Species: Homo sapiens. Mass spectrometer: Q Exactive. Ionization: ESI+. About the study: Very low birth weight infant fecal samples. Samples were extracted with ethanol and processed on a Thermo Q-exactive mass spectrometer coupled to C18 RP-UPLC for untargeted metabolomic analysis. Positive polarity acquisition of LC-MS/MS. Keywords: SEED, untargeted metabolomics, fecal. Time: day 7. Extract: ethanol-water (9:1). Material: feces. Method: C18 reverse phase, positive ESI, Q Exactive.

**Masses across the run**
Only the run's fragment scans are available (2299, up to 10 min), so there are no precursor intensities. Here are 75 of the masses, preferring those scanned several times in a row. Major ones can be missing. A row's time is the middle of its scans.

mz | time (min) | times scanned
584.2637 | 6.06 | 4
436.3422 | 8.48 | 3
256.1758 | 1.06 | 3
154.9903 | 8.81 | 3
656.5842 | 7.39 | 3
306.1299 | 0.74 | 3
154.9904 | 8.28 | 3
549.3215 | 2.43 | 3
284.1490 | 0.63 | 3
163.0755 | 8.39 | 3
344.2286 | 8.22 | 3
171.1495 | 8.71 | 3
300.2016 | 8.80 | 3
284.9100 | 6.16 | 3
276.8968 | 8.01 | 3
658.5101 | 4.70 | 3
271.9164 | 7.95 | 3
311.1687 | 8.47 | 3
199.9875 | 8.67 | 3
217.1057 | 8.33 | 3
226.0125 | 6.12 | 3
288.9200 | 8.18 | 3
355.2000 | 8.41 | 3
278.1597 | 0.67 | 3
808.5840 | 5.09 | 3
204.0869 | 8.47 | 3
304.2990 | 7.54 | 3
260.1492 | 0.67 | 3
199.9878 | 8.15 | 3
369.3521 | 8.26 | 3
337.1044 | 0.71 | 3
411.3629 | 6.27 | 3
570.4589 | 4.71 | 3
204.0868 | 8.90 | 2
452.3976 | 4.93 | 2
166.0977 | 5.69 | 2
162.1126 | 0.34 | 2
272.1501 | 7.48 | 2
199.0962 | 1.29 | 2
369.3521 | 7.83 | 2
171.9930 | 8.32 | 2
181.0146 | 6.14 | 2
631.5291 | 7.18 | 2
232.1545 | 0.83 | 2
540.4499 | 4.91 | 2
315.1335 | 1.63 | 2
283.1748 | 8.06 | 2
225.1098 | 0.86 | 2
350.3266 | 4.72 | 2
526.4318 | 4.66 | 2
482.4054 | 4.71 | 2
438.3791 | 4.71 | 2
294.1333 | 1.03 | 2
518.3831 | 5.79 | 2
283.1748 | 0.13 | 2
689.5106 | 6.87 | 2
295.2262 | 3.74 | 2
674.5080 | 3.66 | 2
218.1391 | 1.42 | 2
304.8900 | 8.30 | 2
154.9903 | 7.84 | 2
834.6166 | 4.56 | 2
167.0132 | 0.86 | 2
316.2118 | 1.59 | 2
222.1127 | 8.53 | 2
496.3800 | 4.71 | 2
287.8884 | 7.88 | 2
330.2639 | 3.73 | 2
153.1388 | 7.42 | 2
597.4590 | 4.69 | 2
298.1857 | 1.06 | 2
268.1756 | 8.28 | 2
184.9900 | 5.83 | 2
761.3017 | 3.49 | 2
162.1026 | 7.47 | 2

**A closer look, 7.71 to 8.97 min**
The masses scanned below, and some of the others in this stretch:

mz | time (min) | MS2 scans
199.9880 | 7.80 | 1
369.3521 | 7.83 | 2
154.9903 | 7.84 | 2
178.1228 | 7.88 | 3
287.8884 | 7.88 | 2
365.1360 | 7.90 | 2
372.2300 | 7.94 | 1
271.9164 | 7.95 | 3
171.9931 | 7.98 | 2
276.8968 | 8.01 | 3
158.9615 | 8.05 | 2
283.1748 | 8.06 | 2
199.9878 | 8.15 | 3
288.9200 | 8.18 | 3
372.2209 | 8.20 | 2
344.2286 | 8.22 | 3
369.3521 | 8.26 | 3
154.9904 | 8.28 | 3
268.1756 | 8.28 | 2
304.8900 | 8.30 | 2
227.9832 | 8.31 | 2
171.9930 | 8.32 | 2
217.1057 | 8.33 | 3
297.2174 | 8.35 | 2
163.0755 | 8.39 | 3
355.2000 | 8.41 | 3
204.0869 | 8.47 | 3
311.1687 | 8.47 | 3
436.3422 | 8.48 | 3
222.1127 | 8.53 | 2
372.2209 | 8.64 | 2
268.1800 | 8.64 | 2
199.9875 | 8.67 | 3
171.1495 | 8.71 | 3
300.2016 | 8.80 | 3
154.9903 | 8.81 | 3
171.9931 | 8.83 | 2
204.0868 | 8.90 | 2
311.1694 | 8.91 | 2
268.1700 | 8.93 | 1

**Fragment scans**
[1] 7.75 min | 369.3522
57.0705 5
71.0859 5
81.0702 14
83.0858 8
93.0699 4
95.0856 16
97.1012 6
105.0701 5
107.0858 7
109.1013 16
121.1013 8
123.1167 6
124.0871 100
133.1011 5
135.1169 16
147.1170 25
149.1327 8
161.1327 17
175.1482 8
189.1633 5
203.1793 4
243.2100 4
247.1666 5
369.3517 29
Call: The ion is C27H45+. (p = 0.94). Class: Steroids and steroid derivatives.
Peak assignments: m/z 57.0705 C4H9+ | m/z 71.0859 C5H11+ | m/z 81.0702 C6H9+ | m/z 83.0858 C6H11+ | m/z 93.0699 C7H9+ | m/z 95.0856 C7H11+ | m/z 97.1012 C7H13+ | m/z 105.0701 C8H9+ | m/z 107.0858 C8H11+ | m/z 109.1013 C8H13+ | m/z 121.1013 C9H13+ | m/z 123.1167 C9H15+ | m/z 133.1011 C10H13+ | m/z 135.1169 C10H15+ | m/z 147.1170 C11H15+ | m/z 149.1327 C11H17+ | m/z 161.1327 C12H17+ | m/z 175.1482 C13H19+ | m/z 189.1633 C14H21+ | m/z 203.1793 C15H23+ | m/z 243.2100 C18H27+ | m/z 369.3517 precursor

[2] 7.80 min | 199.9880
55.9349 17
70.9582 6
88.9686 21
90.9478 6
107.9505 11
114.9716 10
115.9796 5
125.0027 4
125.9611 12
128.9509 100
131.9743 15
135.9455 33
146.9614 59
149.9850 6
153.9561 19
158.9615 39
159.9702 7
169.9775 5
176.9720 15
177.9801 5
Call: Reads as inorganic or metal-containing ion. (p = 0.80)

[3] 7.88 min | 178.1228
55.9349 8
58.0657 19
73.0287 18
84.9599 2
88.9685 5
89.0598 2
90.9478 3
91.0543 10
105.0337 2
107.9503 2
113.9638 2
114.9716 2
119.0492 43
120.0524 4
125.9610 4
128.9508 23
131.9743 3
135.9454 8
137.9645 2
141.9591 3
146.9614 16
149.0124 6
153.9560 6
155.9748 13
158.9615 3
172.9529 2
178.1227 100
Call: [M]+ of C11H16NO; a weak lead is trimethyl(phenacyl)azanium, C[N+](C)(C)CC(=O)c1ccccc1 or something close to it.

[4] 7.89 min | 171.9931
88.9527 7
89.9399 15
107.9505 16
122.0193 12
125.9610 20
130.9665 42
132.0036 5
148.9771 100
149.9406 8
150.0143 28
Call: Reads as inorganic or metal-containing ion. (p = 0.80)

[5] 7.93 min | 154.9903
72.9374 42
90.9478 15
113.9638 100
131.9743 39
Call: Reads as inorganic or metal-containing ion. (p = 0.80)

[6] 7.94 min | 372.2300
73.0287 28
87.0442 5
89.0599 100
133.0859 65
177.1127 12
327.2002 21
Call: [M+H]+ of C16H34O9; best candidate, uncertain: Octaethylene glycol, OCCOCCOCCOCCOCCOCCOCCOCCO. What was isolated is the M+1 isotope of that ion. (p = 0.68)

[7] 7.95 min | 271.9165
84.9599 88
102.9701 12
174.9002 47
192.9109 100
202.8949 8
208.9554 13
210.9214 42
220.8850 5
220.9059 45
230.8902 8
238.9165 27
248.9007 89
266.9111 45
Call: Reads as inorganic or metal-containing ion. (p = 0.80)

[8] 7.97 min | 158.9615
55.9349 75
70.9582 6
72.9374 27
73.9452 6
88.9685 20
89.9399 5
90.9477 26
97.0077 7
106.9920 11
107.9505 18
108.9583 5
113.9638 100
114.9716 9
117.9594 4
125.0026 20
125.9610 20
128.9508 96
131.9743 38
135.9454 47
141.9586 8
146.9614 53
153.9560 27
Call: Reads as salt cluster ion. (p = 0.80)

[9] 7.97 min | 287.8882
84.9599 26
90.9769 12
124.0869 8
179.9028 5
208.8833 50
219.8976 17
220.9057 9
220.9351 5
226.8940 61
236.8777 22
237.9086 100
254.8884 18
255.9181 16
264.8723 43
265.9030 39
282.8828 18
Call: Reads as inorganic or metal-containing ion. (p = 0.80)

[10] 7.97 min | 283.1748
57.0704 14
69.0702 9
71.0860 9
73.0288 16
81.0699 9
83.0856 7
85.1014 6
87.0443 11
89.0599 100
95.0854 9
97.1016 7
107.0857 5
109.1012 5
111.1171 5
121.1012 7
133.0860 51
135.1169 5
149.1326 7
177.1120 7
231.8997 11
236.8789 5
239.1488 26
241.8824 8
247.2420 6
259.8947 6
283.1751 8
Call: The ion is C12H27O7+. (p = 1.00). Class: Organooxygen compounds. Possibly formed in the source.
Peak assignments: m/z 57.0704 C4H9+ | m/z 69.0702 C5H9+ | m/z 71.0860 C5H11+ | m/z 73.0288 C3H5O2+ | m/z 81.0699 C6H9+ | m/z 83.0856 C6H11+ | m/z 85.1014 C6H13+ | m/z 87.0443 C4H7O2+ | m/z 89.0599 C4H9O2+ | m/z 95.0854 C7H11+ | m/z 97.1016 C7H13+ | m/z 107.0857 C8H11+ | m/z 109.1012 C8H13+ | m/z 111.1171 C8H15+ | m/z 121.1012 C9H13+ | m/z 133.0860 C6H13O3+ | m/z 135.1169 C10H15+ | m/z 149.1326 C11H17+ | m/z 177.1120 C8H17O4+ | m/z 239.1488 C10H23O6+ loss of C2H4O | m/z 283.1751 precursor

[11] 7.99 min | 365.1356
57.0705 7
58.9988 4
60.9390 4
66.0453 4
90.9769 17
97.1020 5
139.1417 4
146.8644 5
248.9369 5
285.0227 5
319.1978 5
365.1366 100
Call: Tentative composition C20H22NaO5+. Another ion of the same compound would help confirm this.

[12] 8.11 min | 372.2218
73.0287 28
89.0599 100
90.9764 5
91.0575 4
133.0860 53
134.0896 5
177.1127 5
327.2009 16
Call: Ion C15H34NO9+, likely [M+NH4]+ of C15H30O9; structure open. (p = 0.97). Class: Carboxylic acids and derivatives.
Chance of each structure for C15H30O9 [M+NH4]+: O=COCCOCCOCCOCCOCCOCCOCCO (in silico) (0.22) | O=C(O)CCOCCOCCOCCOCCOCCOCCO (0.05) | none of these (0.73)
Peak assignments: m/z 73.0287 C3H5O2+ | m/z 89.0599 C4H9O2+ | m/z 133.0860 C6H13O3+ | m/z 177.1127 C8H17O4+ | m/z 327.2009 C14H31O8+ loss of CH3NO

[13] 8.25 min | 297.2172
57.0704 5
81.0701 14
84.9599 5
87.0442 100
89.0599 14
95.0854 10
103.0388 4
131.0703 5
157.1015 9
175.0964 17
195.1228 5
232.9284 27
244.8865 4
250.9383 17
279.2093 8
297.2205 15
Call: Small ions: 95.0854 C7H11+, 89.0599 C4H9O2+, 87.0442 C4H7O2+, 81.0701 C6H9+. No formula scored well. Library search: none.

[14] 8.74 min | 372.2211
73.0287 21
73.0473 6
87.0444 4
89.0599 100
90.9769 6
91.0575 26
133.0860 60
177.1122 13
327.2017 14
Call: Ion C15H34NO9+, likely [M+NH4]+ of C15H30O9; structure open. (p = 0.96). Class: Carboxylic acids and derivatives.
Chance of each structure for C15H30O9 [M+NH4]+: O=COCCOCCOCCOCCOCCOCCOCCO (in silico) (0.22) | O=C(O)CCOCCOCCOCCOCCOCCOCCO (0.05) | none of these (0.73)
Peak assignments: m/z 73.0287 C3H5O2+ | m/z 87.0444 C4H7O2+ | m/z 89.0599 C4H9O2+ | m/z 133.0860 C6H13O3+ | m/z 177.1122 C8H17O4+ | m/z 327.2017 C14H31O8+ loss of CH3NO

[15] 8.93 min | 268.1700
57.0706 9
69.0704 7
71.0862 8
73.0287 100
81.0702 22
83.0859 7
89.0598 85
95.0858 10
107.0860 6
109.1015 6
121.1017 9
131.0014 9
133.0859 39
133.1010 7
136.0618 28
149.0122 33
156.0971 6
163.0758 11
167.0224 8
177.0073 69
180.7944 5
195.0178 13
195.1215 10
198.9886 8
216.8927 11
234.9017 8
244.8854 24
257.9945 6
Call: Small ions: 133.1010 C10H13+, 121.1017 C9H13+, 109.1015 C8H13+, 107.0860 C8H11+, 95.0858 C7H11+, 89.0598 C4H9O2+, 83.0859 C6H11+, 81.0702 C6H9+, 71.0862 C5H11+, 69.0704 C5H9+, 57.0706 C4H9+. Possible markers: 89.0598 (polyethylene glycol unit). No formula scored well. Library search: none.

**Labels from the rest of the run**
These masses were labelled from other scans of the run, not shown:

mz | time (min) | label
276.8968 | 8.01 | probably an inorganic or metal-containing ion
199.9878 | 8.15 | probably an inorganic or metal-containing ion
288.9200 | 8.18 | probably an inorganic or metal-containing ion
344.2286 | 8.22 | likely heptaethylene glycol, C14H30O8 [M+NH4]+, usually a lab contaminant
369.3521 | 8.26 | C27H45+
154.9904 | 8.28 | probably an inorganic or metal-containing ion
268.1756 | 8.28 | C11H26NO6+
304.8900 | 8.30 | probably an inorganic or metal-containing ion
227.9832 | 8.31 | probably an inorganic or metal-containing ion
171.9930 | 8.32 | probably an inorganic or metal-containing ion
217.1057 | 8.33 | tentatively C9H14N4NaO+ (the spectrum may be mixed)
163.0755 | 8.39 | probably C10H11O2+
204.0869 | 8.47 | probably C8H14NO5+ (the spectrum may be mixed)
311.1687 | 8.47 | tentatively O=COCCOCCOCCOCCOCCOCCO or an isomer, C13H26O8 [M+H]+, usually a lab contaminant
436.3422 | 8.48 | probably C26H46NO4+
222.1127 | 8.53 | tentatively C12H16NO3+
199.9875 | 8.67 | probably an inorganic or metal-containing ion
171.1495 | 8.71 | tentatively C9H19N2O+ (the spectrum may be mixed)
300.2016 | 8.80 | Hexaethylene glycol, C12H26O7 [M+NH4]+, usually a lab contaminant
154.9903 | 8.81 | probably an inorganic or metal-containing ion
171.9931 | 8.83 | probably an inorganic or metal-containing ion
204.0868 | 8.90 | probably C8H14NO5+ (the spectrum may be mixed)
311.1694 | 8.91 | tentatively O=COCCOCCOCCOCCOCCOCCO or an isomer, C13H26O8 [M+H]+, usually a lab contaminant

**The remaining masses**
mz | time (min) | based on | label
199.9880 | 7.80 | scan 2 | probably an inorganic or metal-containing ion
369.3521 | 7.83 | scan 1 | C27H45+
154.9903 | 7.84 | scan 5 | probably an inorganic or metal-containing ion
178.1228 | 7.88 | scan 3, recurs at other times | tentatively trimethyl(phenacyl)azanium or an isomer, C11H16NO [M]+ (perhaps background, or a peak's tail)
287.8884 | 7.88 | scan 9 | probably an inorganic or metal-containing ion
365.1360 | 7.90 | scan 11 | tentatively C20H22NaO5+
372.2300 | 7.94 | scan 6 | perhaps an isotope peak of C16H35O9+
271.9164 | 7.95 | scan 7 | probably an inorganic or metal-containing ion
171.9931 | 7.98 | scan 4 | probably an inorganic or metal-containing ion
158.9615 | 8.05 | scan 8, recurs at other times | probably a salt cluster ion (perhaps background, or a peak's tail)
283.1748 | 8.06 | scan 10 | C12H27O7+
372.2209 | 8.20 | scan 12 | probably C15H30O9 [M+NH4]+
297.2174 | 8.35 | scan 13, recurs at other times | unassigned (perhaps background, or a peak's tail)
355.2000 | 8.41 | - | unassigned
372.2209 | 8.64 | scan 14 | probably C15H30O9 [M+NH4]+
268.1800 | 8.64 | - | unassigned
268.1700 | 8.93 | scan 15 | unassigned